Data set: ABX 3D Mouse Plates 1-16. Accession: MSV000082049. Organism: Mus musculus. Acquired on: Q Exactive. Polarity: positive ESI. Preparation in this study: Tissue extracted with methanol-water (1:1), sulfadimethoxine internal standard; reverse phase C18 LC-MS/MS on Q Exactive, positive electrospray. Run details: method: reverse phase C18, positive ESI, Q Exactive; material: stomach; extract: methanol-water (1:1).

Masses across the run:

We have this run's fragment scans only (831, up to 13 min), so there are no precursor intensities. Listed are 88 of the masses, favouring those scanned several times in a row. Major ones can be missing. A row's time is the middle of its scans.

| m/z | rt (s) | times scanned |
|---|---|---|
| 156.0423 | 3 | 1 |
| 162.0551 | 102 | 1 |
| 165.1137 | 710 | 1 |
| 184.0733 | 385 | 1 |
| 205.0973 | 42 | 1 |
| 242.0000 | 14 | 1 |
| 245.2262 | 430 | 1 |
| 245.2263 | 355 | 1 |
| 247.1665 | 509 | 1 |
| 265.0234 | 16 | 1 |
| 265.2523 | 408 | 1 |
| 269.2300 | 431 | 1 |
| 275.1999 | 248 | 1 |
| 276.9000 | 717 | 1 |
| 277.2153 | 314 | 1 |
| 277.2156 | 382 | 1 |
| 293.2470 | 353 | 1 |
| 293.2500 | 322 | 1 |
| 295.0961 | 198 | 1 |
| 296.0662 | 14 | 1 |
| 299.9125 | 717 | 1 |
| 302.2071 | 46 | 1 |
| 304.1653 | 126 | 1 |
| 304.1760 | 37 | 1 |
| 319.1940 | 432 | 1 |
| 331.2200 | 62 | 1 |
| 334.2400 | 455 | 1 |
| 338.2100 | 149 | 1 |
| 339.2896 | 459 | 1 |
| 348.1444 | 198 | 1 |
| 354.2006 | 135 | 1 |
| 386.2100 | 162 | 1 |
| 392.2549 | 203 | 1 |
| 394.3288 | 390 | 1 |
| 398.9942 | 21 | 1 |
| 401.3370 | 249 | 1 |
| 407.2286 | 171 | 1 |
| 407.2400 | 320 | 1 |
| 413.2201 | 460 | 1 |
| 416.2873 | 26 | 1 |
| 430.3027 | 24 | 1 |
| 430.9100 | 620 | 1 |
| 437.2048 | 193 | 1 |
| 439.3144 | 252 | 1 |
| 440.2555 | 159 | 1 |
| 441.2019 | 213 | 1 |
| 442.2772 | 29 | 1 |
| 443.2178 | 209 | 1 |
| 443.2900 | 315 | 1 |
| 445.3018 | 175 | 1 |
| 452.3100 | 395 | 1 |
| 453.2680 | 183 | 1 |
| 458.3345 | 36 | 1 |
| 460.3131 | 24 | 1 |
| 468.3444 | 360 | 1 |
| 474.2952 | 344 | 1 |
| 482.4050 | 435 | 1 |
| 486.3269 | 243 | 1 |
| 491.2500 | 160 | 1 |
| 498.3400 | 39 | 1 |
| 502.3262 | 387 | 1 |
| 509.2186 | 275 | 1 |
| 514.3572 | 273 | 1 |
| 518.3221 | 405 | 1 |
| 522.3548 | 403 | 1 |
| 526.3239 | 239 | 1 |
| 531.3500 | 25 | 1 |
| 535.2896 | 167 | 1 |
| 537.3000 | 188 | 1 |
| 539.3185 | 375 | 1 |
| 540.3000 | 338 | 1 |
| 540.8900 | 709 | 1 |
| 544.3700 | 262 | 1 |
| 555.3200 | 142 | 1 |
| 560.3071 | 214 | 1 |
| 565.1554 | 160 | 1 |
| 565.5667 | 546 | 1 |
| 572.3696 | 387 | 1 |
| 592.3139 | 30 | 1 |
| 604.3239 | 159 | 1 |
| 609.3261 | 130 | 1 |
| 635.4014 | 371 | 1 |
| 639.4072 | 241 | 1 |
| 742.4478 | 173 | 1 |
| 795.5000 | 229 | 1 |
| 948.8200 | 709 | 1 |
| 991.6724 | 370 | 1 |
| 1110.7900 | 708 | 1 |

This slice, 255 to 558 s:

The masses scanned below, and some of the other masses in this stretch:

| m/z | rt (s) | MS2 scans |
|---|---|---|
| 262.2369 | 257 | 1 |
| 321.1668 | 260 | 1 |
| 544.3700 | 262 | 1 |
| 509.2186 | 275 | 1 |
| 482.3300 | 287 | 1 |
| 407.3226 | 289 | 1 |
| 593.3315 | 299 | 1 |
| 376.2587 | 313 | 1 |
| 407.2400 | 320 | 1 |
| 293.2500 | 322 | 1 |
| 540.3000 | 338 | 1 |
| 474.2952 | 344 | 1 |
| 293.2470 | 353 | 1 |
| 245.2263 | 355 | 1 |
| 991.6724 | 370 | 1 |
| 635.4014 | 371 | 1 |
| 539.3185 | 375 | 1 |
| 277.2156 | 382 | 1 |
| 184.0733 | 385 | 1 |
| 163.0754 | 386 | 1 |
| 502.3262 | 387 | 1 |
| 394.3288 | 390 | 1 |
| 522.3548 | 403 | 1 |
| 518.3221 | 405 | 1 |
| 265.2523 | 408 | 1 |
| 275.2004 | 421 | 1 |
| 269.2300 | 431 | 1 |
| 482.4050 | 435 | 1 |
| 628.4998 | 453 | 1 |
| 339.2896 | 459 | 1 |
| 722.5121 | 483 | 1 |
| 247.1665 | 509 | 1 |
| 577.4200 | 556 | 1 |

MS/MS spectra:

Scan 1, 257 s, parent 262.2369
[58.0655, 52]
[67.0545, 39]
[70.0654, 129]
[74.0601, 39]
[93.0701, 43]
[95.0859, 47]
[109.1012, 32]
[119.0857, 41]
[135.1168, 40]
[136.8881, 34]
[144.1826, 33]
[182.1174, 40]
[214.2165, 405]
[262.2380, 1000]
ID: Tentative composition C14H32NO3+.
Structure candidates for C14H28O3 [M+NH4]+, most likely first: 0.10 14-hydroxytetradecanoate, O=C(O)CCCCCCCCCCCCCO; 0.09 8-hydroxytetradecanoic acid, CCCCCCC(O)CCCCCCC(=O)O; 0.04 CCCCCCCCC(O)CCCCC(=O)O; 0.03 9-hydroxymyristic acid, CCCCCC(O)CCCCCCCC(=O)O; 0.74 other
Peaks: 58.0655: C3H8N+; 67.0545: C5H7+; 70.0654: C4H8N+; 74.0601: C3H8NO+ loss of C11H24O2; 93.0701: C7H9+; 95.0859: C7H11+; 109.1012: C8H13+; 119.0857: C9H11+; 135.1168: C10H15+; 214.2165: C13H28NO+ loss of CH4O2; 262.2380: C14H32NO3+ precursor

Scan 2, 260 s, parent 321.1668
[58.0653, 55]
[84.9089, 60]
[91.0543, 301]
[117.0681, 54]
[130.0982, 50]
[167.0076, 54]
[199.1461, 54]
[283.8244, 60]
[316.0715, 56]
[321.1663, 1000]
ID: By mass alone: 91.0543 C7H7+, 58.0653 C3H8N+. Often a marker: 91.0543 (benzyl or tropylium); isomers are possible.

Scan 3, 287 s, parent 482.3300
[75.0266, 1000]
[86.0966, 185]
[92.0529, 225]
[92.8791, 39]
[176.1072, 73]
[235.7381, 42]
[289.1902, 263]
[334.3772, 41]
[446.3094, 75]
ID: [M+H]+ of C27H47NO4S; best candidate, uncertain: CSCCNC(=O)CCC(C)C1CCC2C3C(O)C(O)C4CC(O)CCC4(C)C3CCC12C.
Structure candidates for C27H47NO4S [M+H]+, most likely first: 0.66 CSCCNC(=O)CCC(C)C1CCC2C3C(O)C(O)C4CC(O)CCC4(C)C3CCC12C; 0.06 CSCCNC(=O)CCC(C)C1CCC2C3C(O)CC4CC(O)CCC4(C)C3CC(O)C12C; 0.28 other
Peaks: 75.0266: C3H7S+; 86.0966: C5H12N+; 92.0529: C3H10NS+; 176.1072: C11H14NO+; 446.3094: C27H44NO2S+ loss of 2 H2O

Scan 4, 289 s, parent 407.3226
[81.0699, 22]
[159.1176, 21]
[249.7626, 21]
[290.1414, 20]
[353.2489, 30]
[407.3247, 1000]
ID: Tentative composition C22H44N2NaO3+. Another ion of the same compound would help confirm this.

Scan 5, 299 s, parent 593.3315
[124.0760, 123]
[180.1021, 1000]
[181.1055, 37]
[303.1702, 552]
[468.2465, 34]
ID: [M+H]+ of C33H44N4O6; best candidate, uncertain: Urobilinogen, CCC1=C(C)C(Cc2[nH]c(Cc3[nH]c(CC4NC(=O)C(C)=C4CC)c(C)c3CCC(=O)O)c(CCC(=O)O)c2C)NC1=O.
Structure candidates for C33H44N4O6 [M+H]+, most likely first: 0.63 Urobilinogen, CCC1=C(C)C(Cc2[nH]c(Cc3[nH]c(CC4NC(=O)C(C)=C4CC)c(C)c3CCC(=O)O)c(CCC(=O)O)c2C)NC1=O; 0.06 CCC1=C(C)C(Cc2[nH]c(Cc3[nH]c(CC4NC(=O)C(CC)=C4C)c(C)c3CCC(=O)O)c(CCC(=O)O)c2C)NC1=O; 0.31 other
Peaks: 124.0760: C7H10NO+; 180.1021: C10H14NO2+; 303.1702: C17H23N2O3+

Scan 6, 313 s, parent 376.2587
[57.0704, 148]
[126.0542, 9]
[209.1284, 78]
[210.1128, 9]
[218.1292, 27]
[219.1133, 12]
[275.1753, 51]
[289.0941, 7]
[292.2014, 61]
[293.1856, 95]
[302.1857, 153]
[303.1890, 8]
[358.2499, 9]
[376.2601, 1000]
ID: Composition C21H34N3O3+; not identified further.
Peaks: 57.0704: C4H9+; 126.0542: C6H8NO2+; 209.1284: C11H17N2O2+ loss of C10H17NO; 210.1128: C11H16NO3+ loss of C10H18N2; 218.1292: C12H16N3O+ loss of C9H18O2; 219.1133: C12H15N2O2+ loss of C9H19NO; 275.1753: C16H23N2O2+ loss of C5H11NO; 292.2014: C16H26N3O2+ loss of C5H8O; 293.1856: C16H25N2O3+ loss of C5H9N; 302.1857: C17H24N3O2+ loss of C4H10O; 358.2499: C21H32N3O2+ loss of H2O; 376.2601: C21H34N3O3+ precursor

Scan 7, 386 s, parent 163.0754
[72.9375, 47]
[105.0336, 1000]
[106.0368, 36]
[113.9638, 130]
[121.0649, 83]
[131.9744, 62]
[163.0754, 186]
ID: Composition C10H11O2+; not identified further.
Peaks: 105.0336: C7H5O+ loss of C3H6O; 121.0649: C8H9O+ loss of C2H2O; 163.0754: C10H11O2+ precursor

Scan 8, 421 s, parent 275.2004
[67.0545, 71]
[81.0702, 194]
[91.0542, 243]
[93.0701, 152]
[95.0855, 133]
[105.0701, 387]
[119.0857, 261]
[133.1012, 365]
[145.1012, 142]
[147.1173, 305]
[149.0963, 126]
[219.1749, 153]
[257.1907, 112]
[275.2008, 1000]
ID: Lipid FA 18:4;O (C18H28O3, [M+H-H2O]+), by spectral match.
Peaks: 67.0545: C5H7+; 81.0702: C6H9+ loss of C12H18O2; 91.0542: C7H7+ loss of C11H20O2; 93.0701: C7H9+ loss of C11H18O2; 95.0855: C7H11+ loss of C11H16O2; 105.0701: C8H9+ loss of C10H18O2; 119.0857: C9H11+ loss of C9H16O2; 133.1012: C10H13+ loss of C8H14O2; 145.1012: C11H13+ loss of C7H14O2; 147.1173: C11H15+ loss of C7H12O2; 149.0963: C10H13O+ loss of C8H14O; 219.1749: C15H23O+ loss of C3H4O; 257.1907: C18H25O+ loss of H2O; 275.2008: C18H27O2+ precursor

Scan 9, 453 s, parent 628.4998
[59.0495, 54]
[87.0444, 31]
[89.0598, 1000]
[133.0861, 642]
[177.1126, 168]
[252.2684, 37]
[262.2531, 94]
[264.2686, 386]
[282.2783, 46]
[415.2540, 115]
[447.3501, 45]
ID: Composition C32H70NO10+; not identified further.
Peaks: 59.0495: C3H7O+; 89.0598: C4H9O2+; 133.0861: C6H13O3+; 177.1126: C8H17O4+; 262.2531: C18H32N+; 264.2686: C18H34N+; 282.2783: C18H36NO+; 415.2540: C18H39O10+

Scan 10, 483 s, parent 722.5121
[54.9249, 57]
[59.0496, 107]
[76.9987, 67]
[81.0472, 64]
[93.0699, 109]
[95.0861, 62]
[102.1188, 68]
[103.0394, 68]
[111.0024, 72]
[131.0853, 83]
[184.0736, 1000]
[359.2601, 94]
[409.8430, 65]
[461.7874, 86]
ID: Tentative composition C41H73NO7P+.
Peaks: 59.0496: C3H7O+; 93.0699: C7H9+; 95.0861: C7H11+; 103.0394: C4H7O3+; 131.0853: C10H11+; 184.0736: C5H15NO4P+; 359.2601: C23H35O3+

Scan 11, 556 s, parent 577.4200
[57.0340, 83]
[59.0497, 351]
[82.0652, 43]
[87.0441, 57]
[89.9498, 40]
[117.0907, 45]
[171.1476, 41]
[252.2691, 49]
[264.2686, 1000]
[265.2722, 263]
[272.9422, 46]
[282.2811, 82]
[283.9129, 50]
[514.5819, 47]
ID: By mass alone: 87.0441 C4H7O2+, 59.0497 C3H7O+, 57.0340 C3H5O+. Formula candidates: C33H57N2O6+, score 0.31.

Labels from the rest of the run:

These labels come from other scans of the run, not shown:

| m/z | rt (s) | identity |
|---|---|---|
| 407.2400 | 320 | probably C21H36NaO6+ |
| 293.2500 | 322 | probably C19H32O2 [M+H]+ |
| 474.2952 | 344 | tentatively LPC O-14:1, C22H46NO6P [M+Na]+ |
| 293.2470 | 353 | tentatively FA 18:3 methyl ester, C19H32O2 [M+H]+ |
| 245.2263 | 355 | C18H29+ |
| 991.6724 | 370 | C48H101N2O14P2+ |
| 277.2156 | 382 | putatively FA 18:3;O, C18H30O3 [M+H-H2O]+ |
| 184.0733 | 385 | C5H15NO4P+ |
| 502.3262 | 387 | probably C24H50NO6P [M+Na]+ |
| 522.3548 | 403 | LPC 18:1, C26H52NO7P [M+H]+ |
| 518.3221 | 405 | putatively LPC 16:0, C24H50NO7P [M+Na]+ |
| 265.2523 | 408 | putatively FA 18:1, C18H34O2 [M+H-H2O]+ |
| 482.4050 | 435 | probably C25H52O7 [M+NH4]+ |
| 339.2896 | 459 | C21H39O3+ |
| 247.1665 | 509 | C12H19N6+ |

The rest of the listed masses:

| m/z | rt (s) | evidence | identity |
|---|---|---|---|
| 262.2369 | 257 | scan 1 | tentatively C14H32NO3+ |
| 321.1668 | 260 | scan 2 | not assigned |
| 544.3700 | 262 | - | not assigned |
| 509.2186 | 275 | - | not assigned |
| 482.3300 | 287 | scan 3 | tentatively CSCCNC(=O)CCC(C)C1CCC2C3C(O)C(O)C4CC(O)CCC4(C)C3CCC12C, C27H47NO4S [M+H]+ |
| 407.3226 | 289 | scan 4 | tentatively C22H44N2NaO3+ |
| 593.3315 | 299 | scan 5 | tentatively Urobilinogen, C33H44N4O6 [M+H]+ |
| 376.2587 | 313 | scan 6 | C21H34N3O3+ |
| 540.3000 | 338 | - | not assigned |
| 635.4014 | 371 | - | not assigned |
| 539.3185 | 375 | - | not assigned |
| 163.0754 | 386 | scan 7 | C10H11O2+ |
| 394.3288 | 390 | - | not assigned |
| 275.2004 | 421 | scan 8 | putatively FA 18:4;O, C18H28O3 [M+H-H2O]+ |
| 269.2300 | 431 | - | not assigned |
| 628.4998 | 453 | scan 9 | C32H70NO10+ |
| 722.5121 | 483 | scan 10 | tentatively C41H73NO7P+ |
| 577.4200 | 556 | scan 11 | not assigned |